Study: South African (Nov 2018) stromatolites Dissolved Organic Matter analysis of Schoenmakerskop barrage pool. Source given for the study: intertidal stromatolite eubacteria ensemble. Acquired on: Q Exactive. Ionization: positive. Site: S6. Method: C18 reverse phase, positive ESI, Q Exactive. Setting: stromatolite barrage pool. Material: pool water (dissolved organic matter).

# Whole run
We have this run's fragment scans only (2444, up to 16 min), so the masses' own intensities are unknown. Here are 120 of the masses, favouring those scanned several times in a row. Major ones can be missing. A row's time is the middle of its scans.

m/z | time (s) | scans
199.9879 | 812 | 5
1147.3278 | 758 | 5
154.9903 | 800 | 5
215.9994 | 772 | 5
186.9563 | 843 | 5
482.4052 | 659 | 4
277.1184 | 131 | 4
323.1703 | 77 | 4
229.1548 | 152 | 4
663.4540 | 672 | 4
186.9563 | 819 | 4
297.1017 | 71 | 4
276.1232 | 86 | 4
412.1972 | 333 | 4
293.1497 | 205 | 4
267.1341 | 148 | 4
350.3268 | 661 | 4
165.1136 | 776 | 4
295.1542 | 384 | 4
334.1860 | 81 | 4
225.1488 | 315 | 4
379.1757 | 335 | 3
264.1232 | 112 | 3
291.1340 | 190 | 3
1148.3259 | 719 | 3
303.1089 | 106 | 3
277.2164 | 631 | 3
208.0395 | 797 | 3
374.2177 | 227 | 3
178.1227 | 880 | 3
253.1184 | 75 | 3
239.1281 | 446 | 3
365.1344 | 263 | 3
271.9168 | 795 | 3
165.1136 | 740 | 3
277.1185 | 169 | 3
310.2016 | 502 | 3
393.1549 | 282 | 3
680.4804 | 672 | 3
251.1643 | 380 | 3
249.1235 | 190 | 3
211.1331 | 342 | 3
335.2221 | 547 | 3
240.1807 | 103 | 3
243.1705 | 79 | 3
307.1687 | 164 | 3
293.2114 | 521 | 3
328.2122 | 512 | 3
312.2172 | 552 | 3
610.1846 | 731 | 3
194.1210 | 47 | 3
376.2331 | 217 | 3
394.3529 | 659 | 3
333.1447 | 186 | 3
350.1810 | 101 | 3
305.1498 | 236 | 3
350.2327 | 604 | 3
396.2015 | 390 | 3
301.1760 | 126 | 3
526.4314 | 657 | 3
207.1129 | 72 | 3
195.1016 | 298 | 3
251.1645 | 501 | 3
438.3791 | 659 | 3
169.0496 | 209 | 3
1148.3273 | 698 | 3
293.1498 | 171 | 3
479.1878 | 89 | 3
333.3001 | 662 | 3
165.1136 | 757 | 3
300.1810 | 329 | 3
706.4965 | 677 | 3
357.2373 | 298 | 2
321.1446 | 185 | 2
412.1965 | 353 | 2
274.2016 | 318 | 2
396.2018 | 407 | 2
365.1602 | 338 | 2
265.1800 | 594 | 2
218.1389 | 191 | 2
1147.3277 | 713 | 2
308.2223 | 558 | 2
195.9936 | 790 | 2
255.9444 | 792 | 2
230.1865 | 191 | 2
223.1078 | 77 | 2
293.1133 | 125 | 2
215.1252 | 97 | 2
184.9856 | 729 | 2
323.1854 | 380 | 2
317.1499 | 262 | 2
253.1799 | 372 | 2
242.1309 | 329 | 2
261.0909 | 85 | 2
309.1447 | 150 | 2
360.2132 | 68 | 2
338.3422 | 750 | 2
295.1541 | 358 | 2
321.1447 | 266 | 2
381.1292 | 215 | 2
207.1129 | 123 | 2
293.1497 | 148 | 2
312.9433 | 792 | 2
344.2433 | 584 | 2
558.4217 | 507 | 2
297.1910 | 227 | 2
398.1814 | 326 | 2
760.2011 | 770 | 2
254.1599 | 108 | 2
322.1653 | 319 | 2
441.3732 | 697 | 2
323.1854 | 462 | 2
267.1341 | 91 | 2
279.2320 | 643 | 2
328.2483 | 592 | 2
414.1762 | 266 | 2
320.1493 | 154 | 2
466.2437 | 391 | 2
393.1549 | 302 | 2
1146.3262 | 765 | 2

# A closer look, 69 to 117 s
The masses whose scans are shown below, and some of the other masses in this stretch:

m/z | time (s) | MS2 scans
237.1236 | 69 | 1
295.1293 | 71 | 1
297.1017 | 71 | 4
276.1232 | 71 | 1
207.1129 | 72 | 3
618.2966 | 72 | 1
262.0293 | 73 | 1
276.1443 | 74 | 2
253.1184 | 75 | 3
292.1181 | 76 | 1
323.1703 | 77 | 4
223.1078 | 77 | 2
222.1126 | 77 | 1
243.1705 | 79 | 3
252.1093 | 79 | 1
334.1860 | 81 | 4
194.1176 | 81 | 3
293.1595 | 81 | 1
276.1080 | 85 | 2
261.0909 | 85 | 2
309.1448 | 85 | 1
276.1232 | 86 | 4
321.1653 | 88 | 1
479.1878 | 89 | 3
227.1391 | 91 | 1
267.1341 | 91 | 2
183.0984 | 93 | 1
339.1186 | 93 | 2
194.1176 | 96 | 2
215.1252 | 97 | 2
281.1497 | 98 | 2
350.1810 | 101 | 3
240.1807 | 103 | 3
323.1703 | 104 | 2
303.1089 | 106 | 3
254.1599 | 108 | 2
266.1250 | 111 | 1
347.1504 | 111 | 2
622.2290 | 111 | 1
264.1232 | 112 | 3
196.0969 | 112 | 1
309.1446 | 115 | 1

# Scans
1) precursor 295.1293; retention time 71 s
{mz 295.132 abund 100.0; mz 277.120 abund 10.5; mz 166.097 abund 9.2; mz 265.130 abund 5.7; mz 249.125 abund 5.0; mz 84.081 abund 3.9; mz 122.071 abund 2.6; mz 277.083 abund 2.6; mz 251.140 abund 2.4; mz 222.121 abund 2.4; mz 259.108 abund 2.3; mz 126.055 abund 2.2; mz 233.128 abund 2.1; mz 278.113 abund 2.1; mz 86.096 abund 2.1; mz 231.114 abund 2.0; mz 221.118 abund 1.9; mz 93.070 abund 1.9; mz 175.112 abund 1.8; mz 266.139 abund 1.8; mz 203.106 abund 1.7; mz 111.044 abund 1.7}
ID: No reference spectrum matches. No formula scored well. Mass differences fit H2O to 277.120, 2 H2O to 259.108, CO2 to 251.140, CH2O2 to 249.125. Low-mass fragments fit 166.097 C8H12N3O+, 126.055 C6H8NO2+, 122.071 C6H8N3+, 111.044 C6H7O2+, 93.070 C7H9+, 86.096 C5H12N+, 84.081 C5H10N+.

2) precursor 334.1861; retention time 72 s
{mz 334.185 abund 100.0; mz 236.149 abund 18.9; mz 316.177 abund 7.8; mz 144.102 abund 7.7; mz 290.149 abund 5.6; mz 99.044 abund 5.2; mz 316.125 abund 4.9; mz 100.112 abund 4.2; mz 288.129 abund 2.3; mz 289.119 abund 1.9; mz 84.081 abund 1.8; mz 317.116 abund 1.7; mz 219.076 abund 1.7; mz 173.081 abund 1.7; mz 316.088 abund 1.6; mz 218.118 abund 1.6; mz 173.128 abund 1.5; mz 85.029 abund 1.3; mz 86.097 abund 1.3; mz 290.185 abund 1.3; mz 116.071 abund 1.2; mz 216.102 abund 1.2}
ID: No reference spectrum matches. No formula scored well. Low-mass fragments fit 173.128 C8H17N2O2+, 173.081 C8H13O4+, 144.102 C7H14NO2+, 116.071 C5H10NO2+, 100.112 C6H14N+, 99.044 C5H7O2+, 86.097 C5H12N+, 85.029 C4H5O2+, 84.081 C5H10N+.

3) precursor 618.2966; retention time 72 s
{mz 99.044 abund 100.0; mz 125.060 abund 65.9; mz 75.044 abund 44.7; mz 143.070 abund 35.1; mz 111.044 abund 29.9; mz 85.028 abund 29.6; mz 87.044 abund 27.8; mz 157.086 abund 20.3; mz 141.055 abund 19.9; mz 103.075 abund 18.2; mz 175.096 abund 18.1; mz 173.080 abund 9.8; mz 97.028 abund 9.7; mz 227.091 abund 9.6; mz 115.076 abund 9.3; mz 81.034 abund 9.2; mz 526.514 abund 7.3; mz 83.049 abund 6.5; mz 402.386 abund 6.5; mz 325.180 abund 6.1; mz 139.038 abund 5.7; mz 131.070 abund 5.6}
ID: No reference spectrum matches. Candidate ion formulas, none certain: C25H48NO16+ 0.68; C38H40N3O5+ 0.19. The first would be C25H44O16 as [M+NH4]+. Assuming C25H48NO16+: fragment formulas: 325.180 C21H25O3+, 227.091 C11H15O5+, 175.096 C8H15O4+, 173.080 C8H13O4+, 157.086 C8H13O3+, 143.070 C7H11O3+, 141.055 C7H9O3+, 131.070 C6H11O3+, 125.060 C7H9O2+, 115.076 C6H11O2+, 111.044 C6H7O2+, 103.075 C5H11O2+, 99.044 C5H7O2+, 97.028 C5H5O2+, 87.044 C4H7O2+, 85.028 C4H5O2+, 83.049 C5H7O+, 81.034 C5H5O+, 75.044 C3H7O2+.

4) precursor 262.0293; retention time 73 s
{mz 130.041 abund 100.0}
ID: [M+H]+ of C8H8FN3O4S; best candidate, uncertain: Emtricitabine carboxylic acid, Nc1nc(=O)n(C2CSC(C(=O)O)O2)cc1F.
Ranked candidates for C8H8FN3O4S [M+H]+:
- Emtricitabine carboxylic acid, Nc1nc(=O)n(C2CSC(C(=O)O)O2)cc1F 60%
- not listed 40%
Assigned peaks:
- m/z 130.041 C4H5FN3O+

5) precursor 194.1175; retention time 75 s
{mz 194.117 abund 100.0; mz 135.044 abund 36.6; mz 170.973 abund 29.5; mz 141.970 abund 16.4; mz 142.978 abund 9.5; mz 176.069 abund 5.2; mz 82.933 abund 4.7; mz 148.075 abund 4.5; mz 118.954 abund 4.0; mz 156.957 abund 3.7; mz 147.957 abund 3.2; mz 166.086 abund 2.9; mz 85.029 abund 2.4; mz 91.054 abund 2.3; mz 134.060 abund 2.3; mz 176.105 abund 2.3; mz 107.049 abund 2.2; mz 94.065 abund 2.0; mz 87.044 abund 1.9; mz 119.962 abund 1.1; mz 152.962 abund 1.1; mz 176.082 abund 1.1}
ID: Composition C11H16NO2+; not identified further. A better scan would help confirm this.

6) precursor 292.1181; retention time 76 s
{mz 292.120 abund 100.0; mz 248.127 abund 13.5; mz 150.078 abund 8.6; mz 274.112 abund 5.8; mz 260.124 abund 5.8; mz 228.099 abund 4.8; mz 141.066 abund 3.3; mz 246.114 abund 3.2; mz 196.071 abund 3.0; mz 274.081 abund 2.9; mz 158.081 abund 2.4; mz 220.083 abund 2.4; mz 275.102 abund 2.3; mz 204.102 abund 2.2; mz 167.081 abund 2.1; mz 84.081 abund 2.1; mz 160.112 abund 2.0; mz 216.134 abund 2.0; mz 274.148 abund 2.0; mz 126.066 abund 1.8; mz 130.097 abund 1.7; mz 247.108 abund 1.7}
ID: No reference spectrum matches. No formula scored well. Mass differences fit CO2 to 248.127. Low-mass fragments fit 160.112 C11H14N+, 158.081 C7H12NO3+, 150.078 C6H8N5+, 141.066 C6H9N2O2+, 126.066 C5H8N3O+, 84.081 C5H10N+.

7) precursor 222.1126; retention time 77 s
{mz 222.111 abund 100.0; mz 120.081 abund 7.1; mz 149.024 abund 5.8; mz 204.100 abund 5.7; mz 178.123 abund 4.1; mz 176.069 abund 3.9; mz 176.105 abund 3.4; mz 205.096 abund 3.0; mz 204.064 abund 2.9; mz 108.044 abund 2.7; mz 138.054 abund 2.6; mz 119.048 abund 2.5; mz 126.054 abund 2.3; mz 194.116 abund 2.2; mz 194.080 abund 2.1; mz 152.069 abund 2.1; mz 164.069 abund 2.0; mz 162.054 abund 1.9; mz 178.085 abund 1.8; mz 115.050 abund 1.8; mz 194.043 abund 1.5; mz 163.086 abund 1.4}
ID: C12H16NO3+; most likely C12H15NO3 as [M+H]+. No structure assigned.

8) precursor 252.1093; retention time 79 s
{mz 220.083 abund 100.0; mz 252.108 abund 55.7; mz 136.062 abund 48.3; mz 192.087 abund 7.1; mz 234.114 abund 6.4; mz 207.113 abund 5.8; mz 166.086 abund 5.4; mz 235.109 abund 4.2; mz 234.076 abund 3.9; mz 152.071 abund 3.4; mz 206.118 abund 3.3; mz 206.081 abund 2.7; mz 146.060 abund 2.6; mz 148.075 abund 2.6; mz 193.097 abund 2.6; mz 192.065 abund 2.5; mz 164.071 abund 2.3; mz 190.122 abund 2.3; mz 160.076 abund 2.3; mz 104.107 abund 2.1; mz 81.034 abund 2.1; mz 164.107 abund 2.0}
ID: C10H14N5O3+; most likely C10H13N5O3 as [M+H]+. No structure assigned.
Ranked candidates for C10H13N5O3 [M+H]+:
- Deoxyadenosine, Nc1ncnc2c1ncn2C1CC(O)C(CO)O1 20%
- cordycepin, Nc1ncnc2c1ncn2C1OC(CO)CC1O 11%
- 5'-deoxyadenosine, CC1OC(n2cnc3c(N)ncnc32)C(O)C1O 5%
- Oxetanocin A, Nc1ncnc2c1ncn2C1OC(CO)C1CO 5%
- not listed 59%
Assigned peaks:
- m/z 136.062 C5H6N5+
- m/z 192.087 C8H10N5O+
- m/z 220.083 C9H10N5O2+
- m/z 252.108 C10H14N5O3+ precursor

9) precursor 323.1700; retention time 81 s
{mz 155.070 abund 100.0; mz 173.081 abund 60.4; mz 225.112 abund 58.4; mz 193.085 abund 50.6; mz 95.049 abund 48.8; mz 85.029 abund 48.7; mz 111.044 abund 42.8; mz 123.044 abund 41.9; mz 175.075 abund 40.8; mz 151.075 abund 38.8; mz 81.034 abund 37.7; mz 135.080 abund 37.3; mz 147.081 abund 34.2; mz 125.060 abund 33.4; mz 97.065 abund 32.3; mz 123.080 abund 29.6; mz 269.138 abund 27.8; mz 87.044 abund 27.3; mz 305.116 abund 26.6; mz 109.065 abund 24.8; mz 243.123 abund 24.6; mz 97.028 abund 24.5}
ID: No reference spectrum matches. Candidate ion formulas, none certain: C14H27O8+ 0.85. The first would be C14H26O8 as [M+H]+. Assuming C14H27O8+: fragment formulas: 269.138 C14H21O5+, 243.123 C12H19O5+, 225.112 C12H17O4+, 175.075 C11H11O2+, 173.081 C8H13O4+, 155.070 C8H11O3+, 151.075 C9H11O2+, 147.081 C10H11O+, 125.060 C7H9O2+, 123.044 C7H7O2+, 111.044 C6H7O2+, 109.065 C7H9O+, 97.065 C6H9O+, 97.028 C5H5O2+, 95.049 C6H7O+, 87.044 C4H7O2+, 85.029 C4H5O2+, 81.034 C5H5O+. Mass differences fit 3 H2O to 269.138.

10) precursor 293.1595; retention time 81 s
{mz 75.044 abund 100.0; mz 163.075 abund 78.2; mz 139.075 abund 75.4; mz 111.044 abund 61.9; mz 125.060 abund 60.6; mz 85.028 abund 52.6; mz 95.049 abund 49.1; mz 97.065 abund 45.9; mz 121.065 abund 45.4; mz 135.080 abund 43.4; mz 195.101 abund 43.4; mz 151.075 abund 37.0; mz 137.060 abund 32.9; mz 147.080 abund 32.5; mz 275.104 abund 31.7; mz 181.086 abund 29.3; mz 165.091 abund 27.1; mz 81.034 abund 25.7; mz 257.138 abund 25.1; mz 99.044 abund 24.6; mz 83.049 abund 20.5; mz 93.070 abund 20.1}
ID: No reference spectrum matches. Candidate ion formulas, none certain: C13H25O7+ 0.88. The first would be C13H24O7 as [M+H]+. Assuming C13H25O7+: assigned product ions: 257.138 C13H21O5+, 195.101 C11H15O3+, 181.086 C10H13O3+, 165.091 C10H13O2+, 163.075 C10H11O2+, 151.075 C9H11O2+, 147.080 C10H11O+, 139.075 C8H11O2+, 137.060 C8H9O2+, 125.060 C7H9O2+, 121.065 C8H9O+, 111.044 C6H7O2+, 99.044 C5H7O2+, 97.065 C6H9O+, 95.049 C6H7O+, 93.070 C7H9+, 85.028 C4H5O2+, 83.049 C5H7O+, 81.034 C5H5O+, 75.044 C3H7O2+. Mass differences fit 2 H2O to 257.138.

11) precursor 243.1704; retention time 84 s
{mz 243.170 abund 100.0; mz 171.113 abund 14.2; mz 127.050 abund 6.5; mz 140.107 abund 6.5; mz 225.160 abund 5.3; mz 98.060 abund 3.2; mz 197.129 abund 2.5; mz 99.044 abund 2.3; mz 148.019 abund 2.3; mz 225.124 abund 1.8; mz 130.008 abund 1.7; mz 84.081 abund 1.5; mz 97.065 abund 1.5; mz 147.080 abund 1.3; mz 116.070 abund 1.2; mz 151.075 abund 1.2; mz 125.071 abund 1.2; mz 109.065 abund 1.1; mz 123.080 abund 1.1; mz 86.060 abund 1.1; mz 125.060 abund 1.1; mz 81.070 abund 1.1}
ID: Composition C12H23N2O3+; not identified further.
Assigned peaks:
- m/z 81.070 C6H9+
- m/z 84.081 C5H10N+
- m/z 86.060 C4H8NO+
- m/z 97.065 C6H9O+
- m/z 98.060 C5H8NO+
- m/z 99.044 C5H7O2+
- m/z 109.065 C7H9O+
- m/z 116.070 C5H10NO2+
- m/z 125.060 C7H9O2+
- m/z 125.071 C6H9N2O+
- m/z 127.050 C5H7N2O2+
- m/z 140.107 C8H14NO+
- m/z 147.080 C10H11O+
- m/z 151.075 C9H11O2+
- m/z 171.113 C8H15N2O2+
- m/z 197.129 C10H17N2O2+
- m/z 225.160 C12H21N2O2+
- m/z 243.170 C12H23N2O3+ precursor

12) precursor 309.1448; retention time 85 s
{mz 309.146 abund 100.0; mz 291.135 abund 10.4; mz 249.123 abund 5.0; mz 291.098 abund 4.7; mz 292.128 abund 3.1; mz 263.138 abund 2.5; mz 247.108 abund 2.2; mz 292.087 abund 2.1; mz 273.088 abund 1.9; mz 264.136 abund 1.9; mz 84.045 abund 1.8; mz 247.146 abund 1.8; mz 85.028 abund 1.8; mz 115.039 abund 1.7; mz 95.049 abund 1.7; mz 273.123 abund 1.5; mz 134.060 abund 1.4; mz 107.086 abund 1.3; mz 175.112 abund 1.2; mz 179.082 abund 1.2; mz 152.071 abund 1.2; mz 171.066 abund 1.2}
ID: C15H21N2O5+; most likely C15H20N2O5 as [M+H]+. No structure assigned.
Assigned peaks:
- m/z 84.045 C4H6NO+
- m/z 85.028 C4H5O2+
- m/z 95.049 C6H7O+
- m/z 107.086 C8H11+
- m/z 115.039 C5H7O3+
- m/z 134.060 C8H8NO+
- m/z 152.071 C8H10NO2+
- m/z 171.066 C8H11O4+
- m/z 175.112 C12H15O+
- m/z 179.082 C9H11N2O2+
- m/z 247.108 C13H15N2O3+
- m/z 249.123 C13H17N2O3+
- m/z 263.138 C14H19N2O3+
- m/z 273.123 C15H17N2O3+
- m/z 291.135 C15H19N2O4+
- m/z 309.146 C15H21N2O5+ precursor

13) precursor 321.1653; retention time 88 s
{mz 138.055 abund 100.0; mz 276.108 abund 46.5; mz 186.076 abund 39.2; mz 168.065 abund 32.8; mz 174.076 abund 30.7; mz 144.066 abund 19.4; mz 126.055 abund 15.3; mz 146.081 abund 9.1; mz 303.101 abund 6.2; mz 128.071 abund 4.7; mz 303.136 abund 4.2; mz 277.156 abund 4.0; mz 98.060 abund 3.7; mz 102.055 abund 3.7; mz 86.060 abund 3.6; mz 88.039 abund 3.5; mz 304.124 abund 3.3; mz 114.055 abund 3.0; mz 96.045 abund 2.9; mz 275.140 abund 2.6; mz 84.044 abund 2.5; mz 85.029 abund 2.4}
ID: Composition C13H25N2O7+; not identified further.
Assigned peaks:
- m/z 126.055 C6H8NO2+
- m/z 128.071 C6H10NO2+
- m/z 138.055 C7H8NO2+
- m/z 144.066 C6H10NO3+
- m/z 146.081 C6H12NO3+
- m/z 168.065 C8H10NO3+
- m/z 174.076 C7H12NO4+
- m/z 186.076 C8H12NO4+
- m/z 276.108 C11H18NO7+

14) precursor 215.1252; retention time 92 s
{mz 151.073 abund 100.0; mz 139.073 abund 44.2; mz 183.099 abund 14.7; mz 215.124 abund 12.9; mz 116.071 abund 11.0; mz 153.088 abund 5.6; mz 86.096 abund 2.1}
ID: [M+H]+ of C7H14N6O2; a weak lead is 2-N,4-N-bis(methoxymethyl)-1,3,5-triazine-2,4,6-triamine, COCNc1nc(N)nc(NCOC)n1 or something close to it.
Assigned peaks:
- m/z 183.099 C6H11N6O+
- m/z 215.124 C7H15N6O2+ precursor

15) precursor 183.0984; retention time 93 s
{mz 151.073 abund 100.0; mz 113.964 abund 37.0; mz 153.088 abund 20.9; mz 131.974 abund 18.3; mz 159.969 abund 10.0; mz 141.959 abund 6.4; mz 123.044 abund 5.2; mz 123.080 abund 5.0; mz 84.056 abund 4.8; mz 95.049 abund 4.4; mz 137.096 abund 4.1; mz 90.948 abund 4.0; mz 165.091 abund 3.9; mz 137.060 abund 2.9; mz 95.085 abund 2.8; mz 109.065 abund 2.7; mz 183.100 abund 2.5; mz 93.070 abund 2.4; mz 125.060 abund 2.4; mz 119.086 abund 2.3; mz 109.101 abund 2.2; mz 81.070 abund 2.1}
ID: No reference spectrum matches. No formula scored well. Mass differences fit CH2O to 153.088, CH4O to 151.073. Low-mass fragments fit 123.044 C7H7O2+.

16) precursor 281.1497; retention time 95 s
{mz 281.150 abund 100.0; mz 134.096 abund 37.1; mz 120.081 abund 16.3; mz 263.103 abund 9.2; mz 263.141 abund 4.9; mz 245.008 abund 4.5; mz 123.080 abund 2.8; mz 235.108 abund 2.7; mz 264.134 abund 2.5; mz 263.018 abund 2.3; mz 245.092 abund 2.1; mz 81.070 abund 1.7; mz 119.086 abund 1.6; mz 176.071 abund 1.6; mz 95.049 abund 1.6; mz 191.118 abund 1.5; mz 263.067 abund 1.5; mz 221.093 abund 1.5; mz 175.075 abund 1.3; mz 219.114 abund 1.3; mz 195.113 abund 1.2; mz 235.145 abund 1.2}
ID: C14H21N2O4+; most likely C14H20N2O4 as [M+H]+. No structure assigned.
Ranked candidates for C14H20N2O4 [M+H]+:
- CNC(Cc1ccccc1)C(=O)NC(C(=O)O)C(C)O 13%
- 2-[[4-(dimethylamino)phenyl]methylamino]pentanedioic acid, CN(C)c1ccc(CNC(CCC(=O)O)C(=O)O)cc1 6%
- not listed 81%
Assigned peaks:
- m/z 81.070 C6H9+
- m/z 95.049 C6H7O+
- m/z 119.086 C9H11+
- m/z 120.081 C8H10N+
- m/z 134.096 C9H12N+
- m/z 176.071 C10H10NO2+
- m/z 191.118 C11H15N2O+
- m/z 235.108 C12H15N2O3+
- m/z 281.150 C14H21N2O4+ precursor

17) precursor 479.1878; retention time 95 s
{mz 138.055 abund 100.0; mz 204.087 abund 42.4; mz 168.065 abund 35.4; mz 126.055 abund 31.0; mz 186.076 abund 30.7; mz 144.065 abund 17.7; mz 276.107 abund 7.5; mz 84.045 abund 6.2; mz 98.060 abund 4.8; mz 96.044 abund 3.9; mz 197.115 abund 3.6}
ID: Likely (NAG)(NAM)-None, CC(=O)NC1C(OC2C(CO)OC(O)C(NC(C)=O)C2OC(C)C(=O)O)OC(CO)C(O)C1O or a close isomer (C19H32N2O13, [M+H-H2O]+).
Ranked candidates:
- (NAG)(NAM)-None, CC(=O)NC1C(OC2C(CO)OC(O)C(NC(C)=O)C2OC(C)C(=O)O)OC(CO)C(O)C1O as [M+H-H2O]+ 48%
- (NAG)(anNAM)-None, CC(=O)NC1C(OC2C3COC(O3)C(NC(C)=O)C2OC(C)C(=O)O)OC(CO)C(O)C1O as [M+H]+ 7%
- beta-MurNAc-(1->4)-GlcpNAc, CC(=O)NC1C(O)OC(CO)C(OC2OC(CO)C(O)C(OC(C)C(=O)O)C2NC(C)=O)C1O as [M+H-H2O]+ 7%
- CC(=O)NC1C(OC(=O)C(C)OC2C(O)C(CO)OC(O)C2NC(C)=O)OC(CO)C(O)C1O as [M+H-H2O]+ 3%
- not listed 35%
Assigned peaks:
- m/z 84.045 C4H6NO+
- m/z 98.060 C5H8NO+
- m/z 126.055 C6H8NO2+
- m/z 138.055 C7H8NO2+
- m/z 144.065 C6H10NO3+
- m/z 168.065 C8H10NO3+
- m/z 186.076 C8H12NO4+
- m/z 204.087 C8H14NO5+
- m/z 276.107 C11H18NO7+

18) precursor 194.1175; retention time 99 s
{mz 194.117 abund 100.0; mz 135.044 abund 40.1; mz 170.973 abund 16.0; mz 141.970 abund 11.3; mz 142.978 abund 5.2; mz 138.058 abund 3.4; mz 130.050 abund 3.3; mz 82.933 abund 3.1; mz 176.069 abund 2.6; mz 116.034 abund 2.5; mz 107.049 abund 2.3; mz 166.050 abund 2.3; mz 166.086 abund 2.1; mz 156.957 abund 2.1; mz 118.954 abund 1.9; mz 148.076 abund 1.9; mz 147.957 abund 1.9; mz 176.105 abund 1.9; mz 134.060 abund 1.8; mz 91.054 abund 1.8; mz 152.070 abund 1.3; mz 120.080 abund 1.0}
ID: Composition C11H16NO2+; not identified further. A better scan would help confirm this.
Assigned peaks:
- m/z 91.054 C7H7+
- m/z 107.049 C7H7O+
- m/z 134.060 C8H8NO+
- m/z 135.044 C8H7O2+
- m/z 148.076 C9H10NO+
- m/z 166.086 C9H12NO2+
- m/z 194.117 C11H16NO2+ precursor

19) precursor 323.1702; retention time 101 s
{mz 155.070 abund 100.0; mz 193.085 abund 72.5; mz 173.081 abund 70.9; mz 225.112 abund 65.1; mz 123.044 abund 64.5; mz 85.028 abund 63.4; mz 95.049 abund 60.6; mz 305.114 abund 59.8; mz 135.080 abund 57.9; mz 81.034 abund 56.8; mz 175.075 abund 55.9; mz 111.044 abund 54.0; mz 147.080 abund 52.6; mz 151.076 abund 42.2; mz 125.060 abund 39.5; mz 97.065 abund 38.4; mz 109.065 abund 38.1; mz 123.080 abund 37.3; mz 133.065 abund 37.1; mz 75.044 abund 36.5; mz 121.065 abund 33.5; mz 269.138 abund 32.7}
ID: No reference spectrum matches. No formula scored well. Mass differences fit 3 H2O to 269.138. Low-mass fragments fit 123.044 C7H7O2+, 121.065 C8H9O+, 111.044 C6H7O2+, 109.065 C7H9O+, 97.065 C6H9O+, 95.049 C6H7O+, 85.028 C4H5O2+, 81.034 C5H5O+, 75.044 C3H7O2+.

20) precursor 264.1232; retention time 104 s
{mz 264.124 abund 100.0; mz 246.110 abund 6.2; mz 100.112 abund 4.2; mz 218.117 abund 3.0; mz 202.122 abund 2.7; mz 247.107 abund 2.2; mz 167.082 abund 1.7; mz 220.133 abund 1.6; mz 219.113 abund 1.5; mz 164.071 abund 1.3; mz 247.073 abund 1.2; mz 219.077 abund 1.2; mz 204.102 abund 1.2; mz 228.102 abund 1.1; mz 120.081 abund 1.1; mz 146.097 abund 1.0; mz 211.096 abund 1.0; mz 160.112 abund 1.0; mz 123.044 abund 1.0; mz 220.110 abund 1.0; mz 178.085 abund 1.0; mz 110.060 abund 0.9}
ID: C14H18NO4+; most likely C14H17NO4 as [M+H]+. No structure assigned.
Assigned peaks:
- m/z 100.112 C6H14N+
- m/z 110.060 C6H8NO+
- m/z 120.081 C8H10N+
- m/z 123.044 C7H7O2+
- m/z 146.097 C10H12N+
- m/z 160.112 C11H14N+
- m/z 164.071 C9H10NO2+
- m/z 202.122 C13H16NO+
- m/z 204.102 C12H14NO2+
- m/z 211.096 C11H15O4+
- m/z 218.117 C13H16NO2+
- m/z 220.110 C13H16O3+•
- m/z 220.133 C13H18NO2+
- m/z 228.102 C14H14NO2+
- m/z 264.124 C14H18NO4+ precursor

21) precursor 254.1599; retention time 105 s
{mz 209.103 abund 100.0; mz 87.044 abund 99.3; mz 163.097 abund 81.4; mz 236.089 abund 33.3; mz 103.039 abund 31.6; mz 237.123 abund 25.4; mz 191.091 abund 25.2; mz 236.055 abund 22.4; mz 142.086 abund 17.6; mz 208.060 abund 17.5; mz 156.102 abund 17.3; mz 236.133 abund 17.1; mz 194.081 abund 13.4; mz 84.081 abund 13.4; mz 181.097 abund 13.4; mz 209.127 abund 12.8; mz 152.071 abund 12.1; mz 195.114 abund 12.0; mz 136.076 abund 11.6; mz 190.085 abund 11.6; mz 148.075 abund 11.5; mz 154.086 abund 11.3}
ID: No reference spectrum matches. Candidate ion formulas, none certain: C10H24NO6+ 0.48. Mass differences fit C2H7N to 209.103, C3H9NO2 to 163.097. Low-mass fragments fit 163.097 C7H15O4+.

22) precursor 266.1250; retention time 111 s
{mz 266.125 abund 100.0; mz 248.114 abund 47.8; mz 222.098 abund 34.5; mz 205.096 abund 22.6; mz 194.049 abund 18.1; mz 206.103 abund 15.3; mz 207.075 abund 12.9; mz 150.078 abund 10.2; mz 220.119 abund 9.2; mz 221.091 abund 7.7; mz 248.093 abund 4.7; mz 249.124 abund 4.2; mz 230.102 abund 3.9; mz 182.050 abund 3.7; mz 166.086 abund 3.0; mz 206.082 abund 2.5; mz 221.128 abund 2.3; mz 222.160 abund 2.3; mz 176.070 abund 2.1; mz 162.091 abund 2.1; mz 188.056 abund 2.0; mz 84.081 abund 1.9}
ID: C11H16N5O3+; most likely C11H15N5O3 as [M+H]+. No structure assigned.
Ranked candidates for C11H15N5O3 [M+H]+:
- CC(O)C(O)c1cnc2[nH]c(N(C)C)nc(=O)c2n1 (in silico) 16%
- not listed 84%
Assigned peaks:
- m/z 84.081 C5H10N+
- m/z 150.078 C6H8N5+
- m/z 166.086 C9H12NO2+
- m/z 188.056 C8H6N5O+
- m/z 205.096 C9H11N5O+•
- m/z 206.103 C9H12N5O+
- m/z 207.075 C8H9N5O2+•
- m/z 220.119 C10H14N5O+
- m/z 221.091 C9H11N5O2+•
- m/z 222.098 C9H12N5O2+
- m/z 248.114 C11H14N5O2+
- m/z 266.125 C11H16N5O3+ precursor

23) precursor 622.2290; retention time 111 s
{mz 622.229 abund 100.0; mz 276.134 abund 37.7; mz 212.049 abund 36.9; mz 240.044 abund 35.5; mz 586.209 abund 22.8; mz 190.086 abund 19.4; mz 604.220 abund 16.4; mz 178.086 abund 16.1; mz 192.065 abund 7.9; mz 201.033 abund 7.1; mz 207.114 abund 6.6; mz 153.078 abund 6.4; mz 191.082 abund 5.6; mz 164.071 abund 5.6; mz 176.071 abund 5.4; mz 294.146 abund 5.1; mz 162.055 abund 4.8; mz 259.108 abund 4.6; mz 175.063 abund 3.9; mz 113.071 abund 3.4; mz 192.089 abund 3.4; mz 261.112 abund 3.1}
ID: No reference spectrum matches. No formula scored well. Mass differences fit 2 H2O to 586.209. Low-mass fragments fit 113.071 C5H9N2O+.

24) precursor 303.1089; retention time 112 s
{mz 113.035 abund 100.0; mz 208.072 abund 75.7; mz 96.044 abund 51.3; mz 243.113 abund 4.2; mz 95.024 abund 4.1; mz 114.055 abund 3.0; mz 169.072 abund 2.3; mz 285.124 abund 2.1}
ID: Ion C14H15N4O4+; neutral C14H14N4O4, RDBE 10; structure open.
Assigned peaks:
- m/z 95.024 C4H3N2O+
- m/z 96.044 C5H6NO+
- m/z 113.035 C4H5N2O2+
- m/z 208.072 C9H10N3O3+

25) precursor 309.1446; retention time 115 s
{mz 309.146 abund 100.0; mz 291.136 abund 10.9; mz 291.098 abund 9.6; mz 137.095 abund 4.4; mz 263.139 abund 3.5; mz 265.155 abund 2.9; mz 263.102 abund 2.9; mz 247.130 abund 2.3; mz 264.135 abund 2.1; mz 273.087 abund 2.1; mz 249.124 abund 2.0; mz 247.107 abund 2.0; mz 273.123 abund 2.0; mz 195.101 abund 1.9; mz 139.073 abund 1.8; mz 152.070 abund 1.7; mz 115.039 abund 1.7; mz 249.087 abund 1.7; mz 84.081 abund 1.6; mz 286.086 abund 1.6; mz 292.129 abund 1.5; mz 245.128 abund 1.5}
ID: C15H21N2O5+; most likely C15H20N2O5 as [M+H]+. No structure assigned. A better scan would help confirm this.
Assigned peaks:
- m/z 84.081 C5H10N+
- m/z 115.039 C5H7O3+
- m/z 137.095 C9H13O+
- m/z 152.070 C8H10NO2+
- m/z 195.101 C11H15O3+
- m/z 245.128 C14H17N2O2+
- m/z 247.107 C13H15N2O3+
- m/z 249.087 C12H13N2O4+
- m/z 249.124 C13H17N2O3+
- m/z 263.102 C13H15N2O4+
- m/z 263.139 C14H19N2O3+
- m/z 265.155 C14H21N2O3+
- m/z 273.123 C15H17N2O3+
- m/z 309.146 C15H21N2O5+ precursor

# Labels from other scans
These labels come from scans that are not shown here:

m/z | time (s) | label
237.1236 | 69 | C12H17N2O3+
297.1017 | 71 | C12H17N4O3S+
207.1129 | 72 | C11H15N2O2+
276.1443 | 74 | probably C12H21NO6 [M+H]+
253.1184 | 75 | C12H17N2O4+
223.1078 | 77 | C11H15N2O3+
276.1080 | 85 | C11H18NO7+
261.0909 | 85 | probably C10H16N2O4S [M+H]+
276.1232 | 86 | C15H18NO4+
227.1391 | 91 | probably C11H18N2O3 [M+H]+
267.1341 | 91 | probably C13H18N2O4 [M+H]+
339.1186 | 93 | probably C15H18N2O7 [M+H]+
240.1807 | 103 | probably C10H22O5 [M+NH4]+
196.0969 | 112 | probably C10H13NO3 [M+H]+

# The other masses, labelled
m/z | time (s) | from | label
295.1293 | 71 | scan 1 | no label
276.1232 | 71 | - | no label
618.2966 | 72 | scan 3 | no label
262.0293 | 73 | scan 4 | tentatively Emtricitabine carboxylic acid, C8H8FN3O4S [M+H]+
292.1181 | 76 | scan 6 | no label
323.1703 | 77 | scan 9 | no label
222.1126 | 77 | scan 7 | probably C12H15NO3 [M+H]+
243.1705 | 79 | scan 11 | C12H23N2O3+
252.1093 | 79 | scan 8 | probably C10H13N5O3 [M+H]+
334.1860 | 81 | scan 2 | no label
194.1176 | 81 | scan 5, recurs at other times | probably C11H16NO2+ (perhaps background, or a peak's tail)
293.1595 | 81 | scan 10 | no label
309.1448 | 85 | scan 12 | probably C15H20N2O5 [M+H]+
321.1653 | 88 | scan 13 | C13H25N2O7+
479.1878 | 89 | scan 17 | likely (NAG)(NAM)-None or an isomer, C19H32N2O13 [M+H-H2O]+
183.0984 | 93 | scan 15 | no label
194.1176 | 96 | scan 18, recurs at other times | probably C11H16NO2+ (perhaps background, or a peak's tail)
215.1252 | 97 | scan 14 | tentatively 2-N,4-N-bis(methoxymethyl)-1,3,5-triazine-2,4,6-triamine or an isomer, C7H14N6O2 [M+H]+, usually a lab contaminant
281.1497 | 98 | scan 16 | probably C14H20N2O4 [M+H]+
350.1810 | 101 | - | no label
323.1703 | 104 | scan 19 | no label
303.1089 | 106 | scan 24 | C14H15N4O4+
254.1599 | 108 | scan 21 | no label
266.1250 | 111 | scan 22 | probably C11H15N5O3 [M+H]+
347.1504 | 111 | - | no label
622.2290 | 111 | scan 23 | no label
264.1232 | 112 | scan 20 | probably C14H17NO4 [M+H]+
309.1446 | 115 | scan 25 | probably C15H20N2O5 [M+H]+